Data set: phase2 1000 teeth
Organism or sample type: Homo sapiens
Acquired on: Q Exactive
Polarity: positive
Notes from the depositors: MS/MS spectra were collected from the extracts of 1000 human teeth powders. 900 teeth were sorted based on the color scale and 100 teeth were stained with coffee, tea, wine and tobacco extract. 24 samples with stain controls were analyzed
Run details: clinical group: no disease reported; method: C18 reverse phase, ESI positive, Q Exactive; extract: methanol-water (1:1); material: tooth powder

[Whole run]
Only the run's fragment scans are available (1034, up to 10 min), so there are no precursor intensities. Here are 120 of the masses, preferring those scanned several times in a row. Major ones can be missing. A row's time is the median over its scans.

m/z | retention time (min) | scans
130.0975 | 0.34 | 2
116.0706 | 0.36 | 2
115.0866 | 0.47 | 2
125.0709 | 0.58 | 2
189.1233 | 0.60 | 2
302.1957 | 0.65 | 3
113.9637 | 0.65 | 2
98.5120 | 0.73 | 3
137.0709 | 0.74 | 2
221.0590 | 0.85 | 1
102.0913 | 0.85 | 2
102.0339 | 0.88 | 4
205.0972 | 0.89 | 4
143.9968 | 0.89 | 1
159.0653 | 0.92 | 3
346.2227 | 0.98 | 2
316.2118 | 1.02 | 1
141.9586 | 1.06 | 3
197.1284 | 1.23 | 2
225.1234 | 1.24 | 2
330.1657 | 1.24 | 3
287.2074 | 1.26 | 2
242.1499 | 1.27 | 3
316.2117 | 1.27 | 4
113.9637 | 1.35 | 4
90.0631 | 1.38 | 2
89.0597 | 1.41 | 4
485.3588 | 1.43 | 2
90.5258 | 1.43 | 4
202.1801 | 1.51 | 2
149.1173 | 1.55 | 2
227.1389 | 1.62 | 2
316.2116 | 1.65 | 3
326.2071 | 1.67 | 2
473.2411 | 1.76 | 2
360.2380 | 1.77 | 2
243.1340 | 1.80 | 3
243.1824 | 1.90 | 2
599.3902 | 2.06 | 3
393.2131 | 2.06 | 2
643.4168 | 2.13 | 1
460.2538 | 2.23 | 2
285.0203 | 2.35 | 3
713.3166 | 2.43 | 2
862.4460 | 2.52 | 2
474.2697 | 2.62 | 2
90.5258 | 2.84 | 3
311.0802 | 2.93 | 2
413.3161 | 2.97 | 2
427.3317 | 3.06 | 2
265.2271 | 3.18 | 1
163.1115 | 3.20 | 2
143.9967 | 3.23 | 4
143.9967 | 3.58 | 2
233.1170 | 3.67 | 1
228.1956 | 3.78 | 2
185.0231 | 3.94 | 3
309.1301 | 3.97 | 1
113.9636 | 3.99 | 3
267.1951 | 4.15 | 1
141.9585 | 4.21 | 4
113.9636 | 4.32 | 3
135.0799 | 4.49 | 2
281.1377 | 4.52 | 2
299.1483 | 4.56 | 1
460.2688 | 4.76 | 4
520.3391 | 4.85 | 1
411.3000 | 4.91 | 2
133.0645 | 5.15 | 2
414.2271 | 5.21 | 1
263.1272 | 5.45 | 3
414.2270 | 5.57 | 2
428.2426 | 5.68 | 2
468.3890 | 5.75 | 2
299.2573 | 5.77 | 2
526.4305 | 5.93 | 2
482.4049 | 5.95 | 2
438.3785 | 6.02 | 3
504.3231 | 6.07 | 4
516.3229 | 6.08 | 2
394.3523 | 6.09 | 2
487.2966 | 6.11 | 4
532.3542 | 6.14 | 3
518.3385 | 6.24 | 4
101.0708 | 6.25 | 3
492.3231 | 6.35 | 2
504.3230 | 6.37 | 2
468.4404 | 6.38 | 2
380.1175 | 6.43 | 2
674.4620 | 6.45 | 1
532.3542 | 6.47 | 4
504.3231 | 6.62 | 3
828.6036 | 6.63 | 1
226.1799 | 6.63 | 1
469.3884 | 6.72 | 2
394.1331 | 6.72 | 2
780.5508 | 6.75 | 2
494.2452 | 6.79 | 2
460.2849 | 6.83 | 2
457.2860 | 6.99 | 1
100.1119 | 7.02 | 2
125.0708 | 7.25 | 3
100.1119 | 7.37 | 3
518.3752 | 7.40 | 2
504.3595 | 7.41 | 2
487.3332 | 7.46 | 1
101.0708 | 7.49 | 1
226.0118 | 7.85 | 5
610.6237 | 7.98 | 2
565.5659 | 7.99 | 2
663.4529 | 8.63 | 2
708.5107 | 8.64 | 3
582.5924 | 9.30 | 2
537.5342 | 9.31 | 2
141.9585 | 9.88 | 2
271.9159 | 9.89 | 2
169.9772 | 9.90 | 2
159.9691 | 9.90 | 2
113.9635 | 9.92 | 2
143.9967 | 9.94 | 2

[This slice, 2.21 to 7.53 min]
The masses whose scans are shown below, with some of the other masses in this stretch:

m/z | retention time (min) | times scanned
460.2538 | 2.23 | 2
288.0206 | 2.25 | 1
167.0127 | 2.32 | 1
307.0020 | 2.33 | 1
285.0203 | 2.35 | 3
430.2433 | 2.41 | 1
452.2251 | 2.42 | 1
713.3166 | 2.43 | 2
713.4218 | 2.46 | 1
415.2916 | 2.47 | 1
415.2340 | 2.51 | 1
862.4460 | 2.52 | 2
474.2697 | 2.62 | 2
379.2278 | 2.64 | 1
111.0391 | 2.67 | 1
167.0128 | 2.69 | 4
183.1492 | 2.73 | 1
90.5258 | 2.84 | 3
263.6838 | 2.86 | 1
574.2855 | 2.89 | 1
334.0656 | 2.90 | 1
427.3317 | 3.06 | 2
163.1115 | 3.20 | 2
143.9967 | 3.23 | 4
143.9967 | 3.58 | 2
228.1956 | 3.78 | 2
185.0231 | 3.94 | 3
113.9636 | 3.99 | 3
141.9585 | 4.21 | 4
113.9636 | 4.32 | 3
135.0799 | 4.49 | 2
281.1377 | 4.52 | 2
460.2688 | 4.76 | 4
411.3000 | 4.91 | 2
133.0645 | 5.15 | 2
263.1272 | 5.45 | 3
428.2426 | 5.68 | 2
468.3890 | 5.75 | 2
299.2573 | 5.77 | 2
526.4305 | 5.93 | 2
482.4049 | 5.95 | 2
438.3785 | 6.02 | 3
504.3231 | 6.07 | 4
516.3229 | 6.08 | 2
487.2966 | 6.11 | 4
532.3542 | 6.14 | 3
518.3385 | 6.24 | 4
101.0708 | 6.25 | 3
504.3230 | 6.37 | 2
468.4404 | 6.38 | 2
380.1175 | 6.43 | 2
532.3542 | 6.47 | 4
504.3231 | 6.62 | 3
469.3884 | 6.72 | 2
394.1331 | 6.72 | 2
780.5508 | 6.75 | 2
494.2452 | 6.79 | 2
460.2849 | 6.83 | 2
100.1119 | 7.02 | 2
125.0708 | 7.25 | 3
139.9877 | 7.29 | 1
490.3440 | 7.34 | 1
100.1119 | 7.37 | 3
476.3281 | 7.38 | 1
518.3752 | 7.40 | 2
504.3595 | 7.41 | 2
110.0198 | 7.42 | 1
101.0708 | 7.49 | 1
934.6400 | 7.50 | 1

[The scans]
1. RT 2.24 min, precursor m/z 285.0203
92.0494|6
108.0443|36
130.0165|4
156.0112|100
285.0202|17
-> [M+H]+ of Sulfachloropyridazine (C10H9ClN4O2S); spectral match. Nc1ccc(S(=O)(=O)Nc2ccc(Cl)nn2)cc1

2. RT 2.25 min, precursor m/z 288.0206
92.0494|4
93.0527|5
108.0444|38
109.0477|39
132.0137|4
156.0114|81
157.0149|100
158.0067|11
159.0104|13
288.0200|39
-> Fragments: 156.0114 C6H6NO2S+, 108.0444 C6H6NO+. Likely Cc1onc(NS(=O)(=O)c2ccc(N)cc2)c1Cl (C10H10ClN3O3S, [M+H]+).
Possible structures for C10H10ClN3O3S [M+H]+ (probability):
- Cc1onc(NS(=O)(=O)c2ccc(N)cc2)c1Cl 73%
- none of these 27%

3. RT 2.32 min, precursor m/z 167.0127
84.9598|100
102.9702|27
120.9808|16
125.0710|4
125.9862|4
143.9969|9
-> Reads as inorganic or metal-containing ion.

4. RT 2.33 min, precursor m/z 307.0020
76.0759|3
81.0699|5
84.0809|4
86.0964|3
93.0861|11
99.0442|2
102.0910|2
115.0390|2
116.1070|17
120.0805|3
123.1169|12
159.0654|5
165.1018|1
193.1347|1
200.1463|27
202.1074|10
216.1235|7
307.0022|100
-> Elutes with scan 1, and together they fit one molecule, C10H9ClN4O2S, as [M+H]+ there and [M+Na]+ here. The ion is then C10H9ClN4NaO2S+.

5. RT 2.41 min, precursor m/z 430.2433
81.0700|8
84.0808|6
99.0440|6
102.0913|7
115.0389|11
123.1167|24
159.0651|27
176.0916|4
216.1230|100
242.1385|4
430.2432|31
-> Peaks explained: 216.1230 C10H18NO4+, 159.0651 C7H11O4+, 123.1167 C9H15+, 115.0389 C5H7O3+, 102.0913 C5H12NO+, 81.0700 C6H9+. Likely COC(=O)CCC(=O)OCCN1C(C)(C)CC(OC(=O)CCC(=O)OC)CC1(C)C (C21H35NO8, [M+H]+). Class: Carboxylic acids and derivatives.
Possible structures for C21H35NO8 [M+H]+ (probability):
- COC(=O)CCC(=O)OCCN1C(C)(C)CC(OC(=O)CCC(=O)OC)CC1(C)C 78%
- none of these 22%

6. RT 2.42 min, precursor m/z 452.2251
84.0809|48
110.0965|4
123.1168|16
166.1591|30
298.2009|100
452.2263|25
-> Comes out with scan 5, and together they fit one molecule, C21H35NO8, as [M+H]+ there and [M+Na]+ here. Peaks explained: 298.2009 C16H28NO4+, 166.1591 C11H20N+, 123.1168 C9H15+, 84.0809 C5H10N+. [M+Na]+ of C21H35NO8; best candidate, uncertain: COC(=O)CCC(=O)OCCN1C(C)(C)CC(OC(=O)CCC(=O)OC)CC1(C)C.
Possible structures for C21H35NO8 [M+Na]+ (probability):
- COC(=O)CCC(=O)OCCN1C(C)(C)CC(OC(=O)CCC(=O)OC)CC1(C)C 52%
- none of these 48%

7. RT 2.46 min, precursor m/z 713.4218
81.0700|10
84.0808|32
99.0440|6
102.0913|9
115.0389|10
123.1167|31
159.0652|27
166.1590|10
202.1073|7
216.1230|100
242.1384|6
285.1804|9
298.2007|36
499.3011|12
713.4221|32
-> Tentative composition C36H61N2O12+.

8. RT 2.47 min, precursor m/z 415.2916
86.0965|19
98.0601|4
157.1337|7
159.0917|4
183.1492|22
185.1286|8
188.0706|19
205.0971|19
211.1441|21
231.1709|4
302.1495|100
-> Fragments: 211.1441 C11H19N2O2+, 188.0706 C11H10NO2+, 183.1492 C10H19N2O+. Tentative composition C20H39N4O5+.

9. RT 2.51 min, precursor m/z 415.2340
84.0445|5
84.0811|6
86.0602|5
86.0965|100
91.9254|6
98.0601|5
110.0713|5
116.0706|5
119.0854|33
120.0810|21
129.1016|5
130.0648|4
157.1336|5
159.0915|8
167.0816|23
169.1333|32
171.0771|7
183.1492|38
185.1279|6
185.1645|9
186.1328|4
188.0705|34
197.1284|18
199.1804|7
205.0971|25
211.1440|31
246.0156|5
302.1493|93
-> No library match. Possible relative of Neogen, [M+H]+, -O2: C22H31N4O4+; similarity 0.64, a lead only. Ranked ion formulas (unconfirmed): C22H31N4O4+, score 0.27. Small ions: 167.0816 C8H11N2O2+, 159.0915 C10H11N2+, 120.0810 C8H10N+, 119.0854 C9H11+, 86.0965 C5H12N+.

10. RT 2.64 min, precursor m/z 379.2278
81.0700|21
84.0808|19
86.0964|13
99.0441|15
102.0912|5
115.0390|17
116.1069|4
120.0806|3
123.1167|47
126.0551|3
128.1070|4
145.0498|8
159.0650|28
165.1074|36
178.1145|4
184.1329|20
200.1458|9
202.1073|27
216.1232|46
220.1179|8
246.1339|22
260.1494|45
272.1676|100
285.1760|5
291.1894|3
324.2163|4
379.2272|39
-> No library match. No confident formula. Small ions: 123.1167 C9H15+, 115.0390 C5H7O3+, 99.0441 C5H7O2+, 84.0808 C5H10N+, 81.0700 C6H9+.

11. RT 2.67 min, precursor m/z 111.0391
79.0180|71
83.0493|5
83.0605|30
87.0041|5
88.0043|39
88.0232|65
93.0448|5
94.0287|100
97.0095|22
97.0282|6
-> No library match. No confident formula.

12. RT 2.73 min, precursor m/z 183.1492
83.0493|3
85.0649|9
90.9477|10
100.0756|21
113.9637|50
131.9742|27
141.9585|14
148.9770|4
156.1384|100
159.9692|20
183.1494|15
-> Ion formula C10H19N2O+; adduct and structure open. This scan alone may not settle the call.

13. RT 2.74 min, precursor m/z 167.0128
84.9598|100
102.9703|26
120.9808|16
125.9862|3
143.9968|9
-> Reads as inorganic or metal-containing ion.

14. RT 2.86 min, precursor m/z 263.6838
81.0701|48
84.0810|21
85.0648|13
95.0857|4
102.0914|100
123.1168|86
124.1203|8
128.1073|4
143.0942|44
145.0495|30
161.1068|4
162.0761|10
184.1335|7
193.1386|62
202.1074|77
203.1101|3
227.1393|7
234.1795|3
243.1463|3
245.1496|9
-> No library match. No confident formula.

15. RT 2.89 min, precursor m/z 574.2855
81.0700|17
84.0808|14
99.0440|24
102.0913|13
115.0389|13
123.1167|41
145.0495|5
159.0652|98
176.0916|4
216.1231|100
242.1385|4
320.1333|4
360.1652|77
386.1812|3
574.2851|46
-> Fragment formulas: 360.1652 C16H26NO8+, 216.1231 C10H18NO4+, 159.0652 C7H11O4+. Tentative composition C27H44NO12+.

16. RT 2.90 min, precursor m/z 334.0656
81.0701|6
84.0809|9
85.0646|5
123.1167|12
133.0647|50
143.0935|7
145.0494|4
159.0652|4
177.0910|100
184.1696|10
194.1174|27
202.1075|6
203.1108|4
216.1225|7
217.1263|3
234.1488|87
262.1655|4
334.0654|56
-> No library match. No confident formula. Small ions: 123.1167 C9H15+, 84.0809 C5H10N+, 81.0701 C6H9+.

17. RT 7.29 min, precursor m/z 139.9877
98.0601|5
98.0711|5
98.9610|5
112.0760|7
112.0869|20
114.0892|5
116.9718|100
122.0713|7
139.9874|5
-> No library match. No confident formula.

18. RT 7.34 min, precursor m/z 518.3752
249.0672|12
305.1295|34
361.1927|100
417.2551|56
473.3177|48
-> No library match. Ranked ion formulas (unconfirmed): C31H53NO3P+, score 0.25. Precursor loses C2H7N to 473.3177.

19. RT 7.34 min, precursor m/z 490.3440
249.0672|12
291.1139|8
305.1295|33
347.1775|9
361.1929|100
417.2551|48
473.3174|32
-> Fragment formulas: 417.2551 C25H38O3P+, 361.1929 C21H30O3P+. Tentative composition C29H49NO3P+. Class: Benzene and substituted derivatives.

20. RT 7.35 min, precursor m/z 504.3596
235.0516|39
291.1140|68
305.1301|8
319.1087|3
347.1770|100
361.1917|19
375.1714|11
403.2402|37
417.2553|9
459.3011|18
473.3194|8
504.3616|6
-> Assigned product ions: 347.1770 C20H28O3P+, 291.1140 C16H20O3P+. [M+NH4]+ of C30H47O3P; best candidate, uncertain: bis(2,4-ditert-butylphenyl) ethyl phosphite, CCOP(Oc1ccc(C(C)(C)C)cc1C(C)(C)C)Oc1ccc(C(C)(C)C)cc1C(C)(C)C.
Possible structures for C30H47O3P [M+NH4]+ (probability):
- bis(2,4-ditert-butylphenyl) ethyl phosphite, CCOP(Oc1ccc(C(C)(C)C)cc1C(C)(C)C)Oc1ccc(C(C)(C)C)cc1C(C)(C)C 62%
- none of these 38%

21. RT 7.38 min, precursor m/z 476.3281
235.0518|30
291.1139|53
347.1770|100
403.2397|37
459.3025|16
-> Assigned ions: 347.1770 C20H28O3P+, 291.1139 C16H20O3P+. [M+NH4]+ of C28H43O3P; best candidate, uncertain: bis(2,4-ditert-butylphenyl) hydrogen phosphite, CC(C)(C)c1ccc(OP(O)Oc2ccc(C(C)(C)C)cc2C(C)(C)C)c(C(C)(C)C)c1. Class: Benzene and substituted derivatives.
Possible structures for C28H43O3P [M+NH4]+ (probability):
- bis(2,4-ditert-butylphenyl) hydrogen phosphite, CC(C)(C)c1ccc(OP(O)Oc2ccc(C(C)(C)C)cc2C(C)(C)C)c(C(C)(C)C)c1 57%
- none of these 43%

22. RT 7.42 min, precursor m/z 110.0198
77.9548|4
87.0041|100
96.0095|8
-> Reads as inorganic or metal-containing ion. This scan alone may not settle the call.

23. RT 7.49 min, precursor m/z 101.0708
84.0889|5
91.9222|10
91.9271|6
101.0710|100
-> Tentative composition C4H9N2O+.

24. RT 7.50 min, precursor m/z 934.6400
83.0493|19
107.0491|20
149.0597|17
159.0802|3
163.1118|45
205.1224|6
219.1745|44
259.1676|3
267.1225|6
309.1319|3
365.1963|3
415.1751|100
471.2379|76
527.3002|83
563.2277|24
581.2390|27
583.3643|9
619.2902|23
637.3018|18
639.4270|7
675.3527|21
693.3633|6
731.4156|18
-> Assigned ions: 527.3002 C31H43O7+, 415.1751 C23H27O7+. Likely CC(C)(C)c1cc(CCC(=O)OCC(CO)(COC(=O)CCc2cc(C(C)(C)C)c(O)c(C(C)(C)C)c2)COC(=O)CCc2cc(C(C)(C)C)c(O)c(C(C)(C)C)c2)cc(C(C)(C)C)c1O (C56H84O10, [M+NH4]+).
Possible structures for C56H84O10 [M+NH4]+ (probability):
- CC(C)(C)c1cc(CCC(=O)OCC(CO)(COC(=O)CCc2cc(C(C)(C)C)c(O)c(C(C)(C)C)c2)COC(=O)CCc2cc(C(C)(C)C)c(O)c(C(C)(C)C)c2)cc(C(C)(C)C)c1O 75%
- none of these 25%

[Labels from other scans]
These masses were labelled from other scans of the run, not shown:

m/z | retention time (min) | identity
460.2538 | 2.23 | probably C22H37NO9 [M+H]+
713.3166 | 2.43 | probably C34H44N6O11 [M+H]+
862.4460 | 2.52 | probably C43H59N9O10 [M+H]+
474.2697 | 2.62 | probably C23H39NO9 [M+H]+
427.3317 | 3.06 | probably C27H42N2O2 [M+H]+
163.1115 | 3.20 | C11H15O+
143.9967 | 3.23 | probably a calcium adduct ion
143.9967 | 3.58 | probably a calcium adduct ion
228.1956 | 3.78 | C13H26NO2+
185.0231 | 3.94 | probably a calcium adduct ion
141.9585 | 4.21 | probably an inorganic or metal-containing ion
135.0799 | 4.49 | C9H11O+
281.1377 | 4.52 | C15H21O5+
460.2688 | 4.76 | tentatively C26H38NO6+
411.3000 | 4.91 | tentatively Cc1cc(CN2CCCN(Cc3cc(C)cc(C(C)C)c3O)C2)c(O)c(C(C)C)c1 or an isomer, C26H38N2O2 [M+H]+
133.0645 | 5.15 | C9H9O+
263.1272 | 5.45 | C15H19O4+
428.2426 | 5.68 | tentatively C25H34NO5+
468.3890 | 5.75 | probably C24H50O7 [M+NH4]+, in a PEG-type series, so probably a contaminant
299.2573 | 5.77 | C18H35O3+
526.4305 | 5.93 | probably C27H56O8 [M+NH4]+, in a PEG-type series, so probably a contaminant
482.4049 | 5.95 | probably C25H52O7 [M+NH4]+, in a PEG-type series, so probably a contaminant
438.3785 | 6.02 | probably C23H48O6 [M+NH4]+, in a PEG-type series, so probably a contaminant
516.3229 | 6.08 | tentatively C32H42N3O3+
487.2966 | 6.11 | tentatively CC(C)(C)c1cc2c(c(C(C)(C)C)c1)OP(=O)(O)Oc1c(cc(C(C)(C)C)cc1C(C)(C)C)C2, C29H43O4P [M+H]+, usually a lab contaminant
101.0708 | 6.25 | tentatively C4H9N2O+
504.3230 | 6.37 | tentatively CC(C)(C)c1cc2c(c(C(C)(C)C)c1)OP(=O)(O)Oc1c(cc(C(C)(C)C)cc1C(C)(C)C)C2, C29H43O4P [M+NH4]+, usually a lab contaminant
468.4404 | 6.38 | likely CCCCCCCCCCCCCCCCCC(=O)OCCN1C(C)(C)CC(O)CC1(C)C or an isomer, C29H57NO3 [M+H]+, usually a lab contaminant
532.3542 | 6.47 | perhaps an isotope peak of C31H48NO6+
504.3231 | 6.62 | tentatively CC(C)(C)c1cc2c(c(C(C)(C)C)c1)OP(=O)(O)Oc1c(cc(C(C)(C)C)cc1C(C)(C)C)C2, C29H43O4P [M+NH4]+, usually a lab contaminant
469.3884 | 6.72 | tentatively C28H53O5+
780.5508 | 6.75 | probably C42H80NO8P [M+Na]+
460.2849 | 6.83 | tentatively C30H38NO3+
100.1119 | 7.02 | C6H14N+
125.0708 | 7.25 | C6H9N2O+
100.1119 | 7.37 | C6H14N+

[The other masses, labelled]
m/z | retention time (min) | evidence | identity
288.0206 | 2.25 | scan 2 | likely Cc1onc(NS(=O)(=O)c2ccc(N)cc2)c1Cl, C10H10ClN3O3S [M+H]+, often an added standard
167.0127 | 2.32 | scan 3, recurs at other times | probably an inorganic or metal-containing ion (perhaps background, or a peak's tail)
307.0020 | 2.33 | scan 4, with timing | probably [M+Na]+ of the molecule that gives 285.0203 (putatively Sulfachloropyridazine), often an added standard
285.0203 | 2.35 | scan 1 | putatively Sulfachloropyridazine, C10H9ClN4O2S [M+H]+, often an added standard
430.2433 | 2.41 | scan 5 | likely COC(=O)CCC(=O)OCCN1C(C)(C)CC(OC(=O)CCC(=O)OC)CC1(C)C, C21H35NO8 [M+H]+, usually a lab contaminant
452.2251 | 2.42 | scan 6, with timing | probably [M+Na]+ of the molecule that gives 430.2433 (C21H35NO8), usually a lab contaminant
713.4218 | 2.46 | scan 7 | tentatively C36H61N2O12+
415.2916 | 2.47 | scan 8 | tentatively C20H39N4O5+
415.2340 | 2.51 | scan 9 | unlabelled
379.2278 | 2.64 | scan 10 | unlabelled
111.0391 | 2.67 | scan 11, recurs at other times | unlabelled (perhaps background, or a peak's tail)
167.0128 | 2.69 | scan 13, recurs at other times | probably an inorganic or metal-containing ion (perhaps background, or a peak's tail)
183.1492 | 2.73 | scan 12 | probably C10H19N2O+
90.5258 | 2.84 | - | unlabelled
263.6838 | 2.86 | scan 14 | unlabelled
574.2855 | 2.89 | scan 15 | tentatively C27H44NO12+
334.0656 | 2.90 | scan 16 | unlabelled
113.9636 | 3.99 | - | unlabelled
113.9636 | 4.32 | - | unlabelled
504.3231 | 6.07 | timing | probably [M+NH4]+ of the molecule that gives 487.2966 (C29H43O4P), usually a lab contaminant
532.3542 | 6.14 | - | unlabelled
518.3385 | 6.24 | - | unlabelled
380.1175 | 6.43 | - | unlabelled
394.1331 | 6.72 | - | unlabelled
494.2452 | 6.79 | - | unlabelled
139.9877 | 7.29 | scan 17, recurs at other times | unlabelled (perhaps background, or a peak's tail)
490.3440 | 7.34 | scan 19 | tentatively C29H49NO3P+
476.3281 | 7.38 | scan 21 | tentatively bis(2,4-ditert-butylphenyl) hydrogen phosphite, C28H43O3P [M+NH4]+, usually a lab contaminant
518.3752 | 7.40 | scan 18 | unlabelled
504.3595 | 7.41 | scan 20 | tentatively bis(2,4-ditert-butylphenyl) ethyl phosphite, C30H47O3P [M+NH4]+, usually a lab contaminant
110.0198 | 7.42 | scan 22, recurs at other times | probably an inorganic or metal-containing ion (perhaps background, or a peak's tail)
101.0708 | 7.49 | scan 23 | tentatively C4H9N2O+
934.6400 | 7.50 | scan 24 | likely CC(C)(C)c1cc(CCC(=O)OCC(CO)(COC(=O)CCc2cc(C(C)(C)C)c(O)c(C(C)(C)C)c2)COC(=O)CCc2cc(C(C)(C)C)c(O)c(C(C)(C)C)c2)cc(C(C)(C)C)c1O, C56H84O10 [M+NH4]+, usually a lab contaminant

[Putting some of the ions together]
- At 2.35 min, 2 masses probably come from one molecule, putatively Sulfachloropyridazine (C10H9ClN4O2S), often an added standard: 285.0203 [M+H]+ and 307.0020 [M+Na]+.
- At 2.41 min, 2 masses probably come from one molecule, likely COC(=O)CCC(=O)OCCN1C(C)(C)CC(OC(=O)CCC(=O)OC)CC1(C)C (C21H35NO8), usually a lab contaminant: 430.2433 [M+H]+ and 452.2251 [M+Na]+.
- At 6.11 min, 2 masses probably come from one molecule, tentatively CC(C)(C)c1cc2c(c(C(C)(C)C)c1)OP(=O)(O)Oc1c(cc(C(C)(C)C)cc1C(C)(C)C)C2 (C29H43O4P), usually a lab contaminant: 487.2966 [M+H]+ and 504.3231 [M+NH4]+.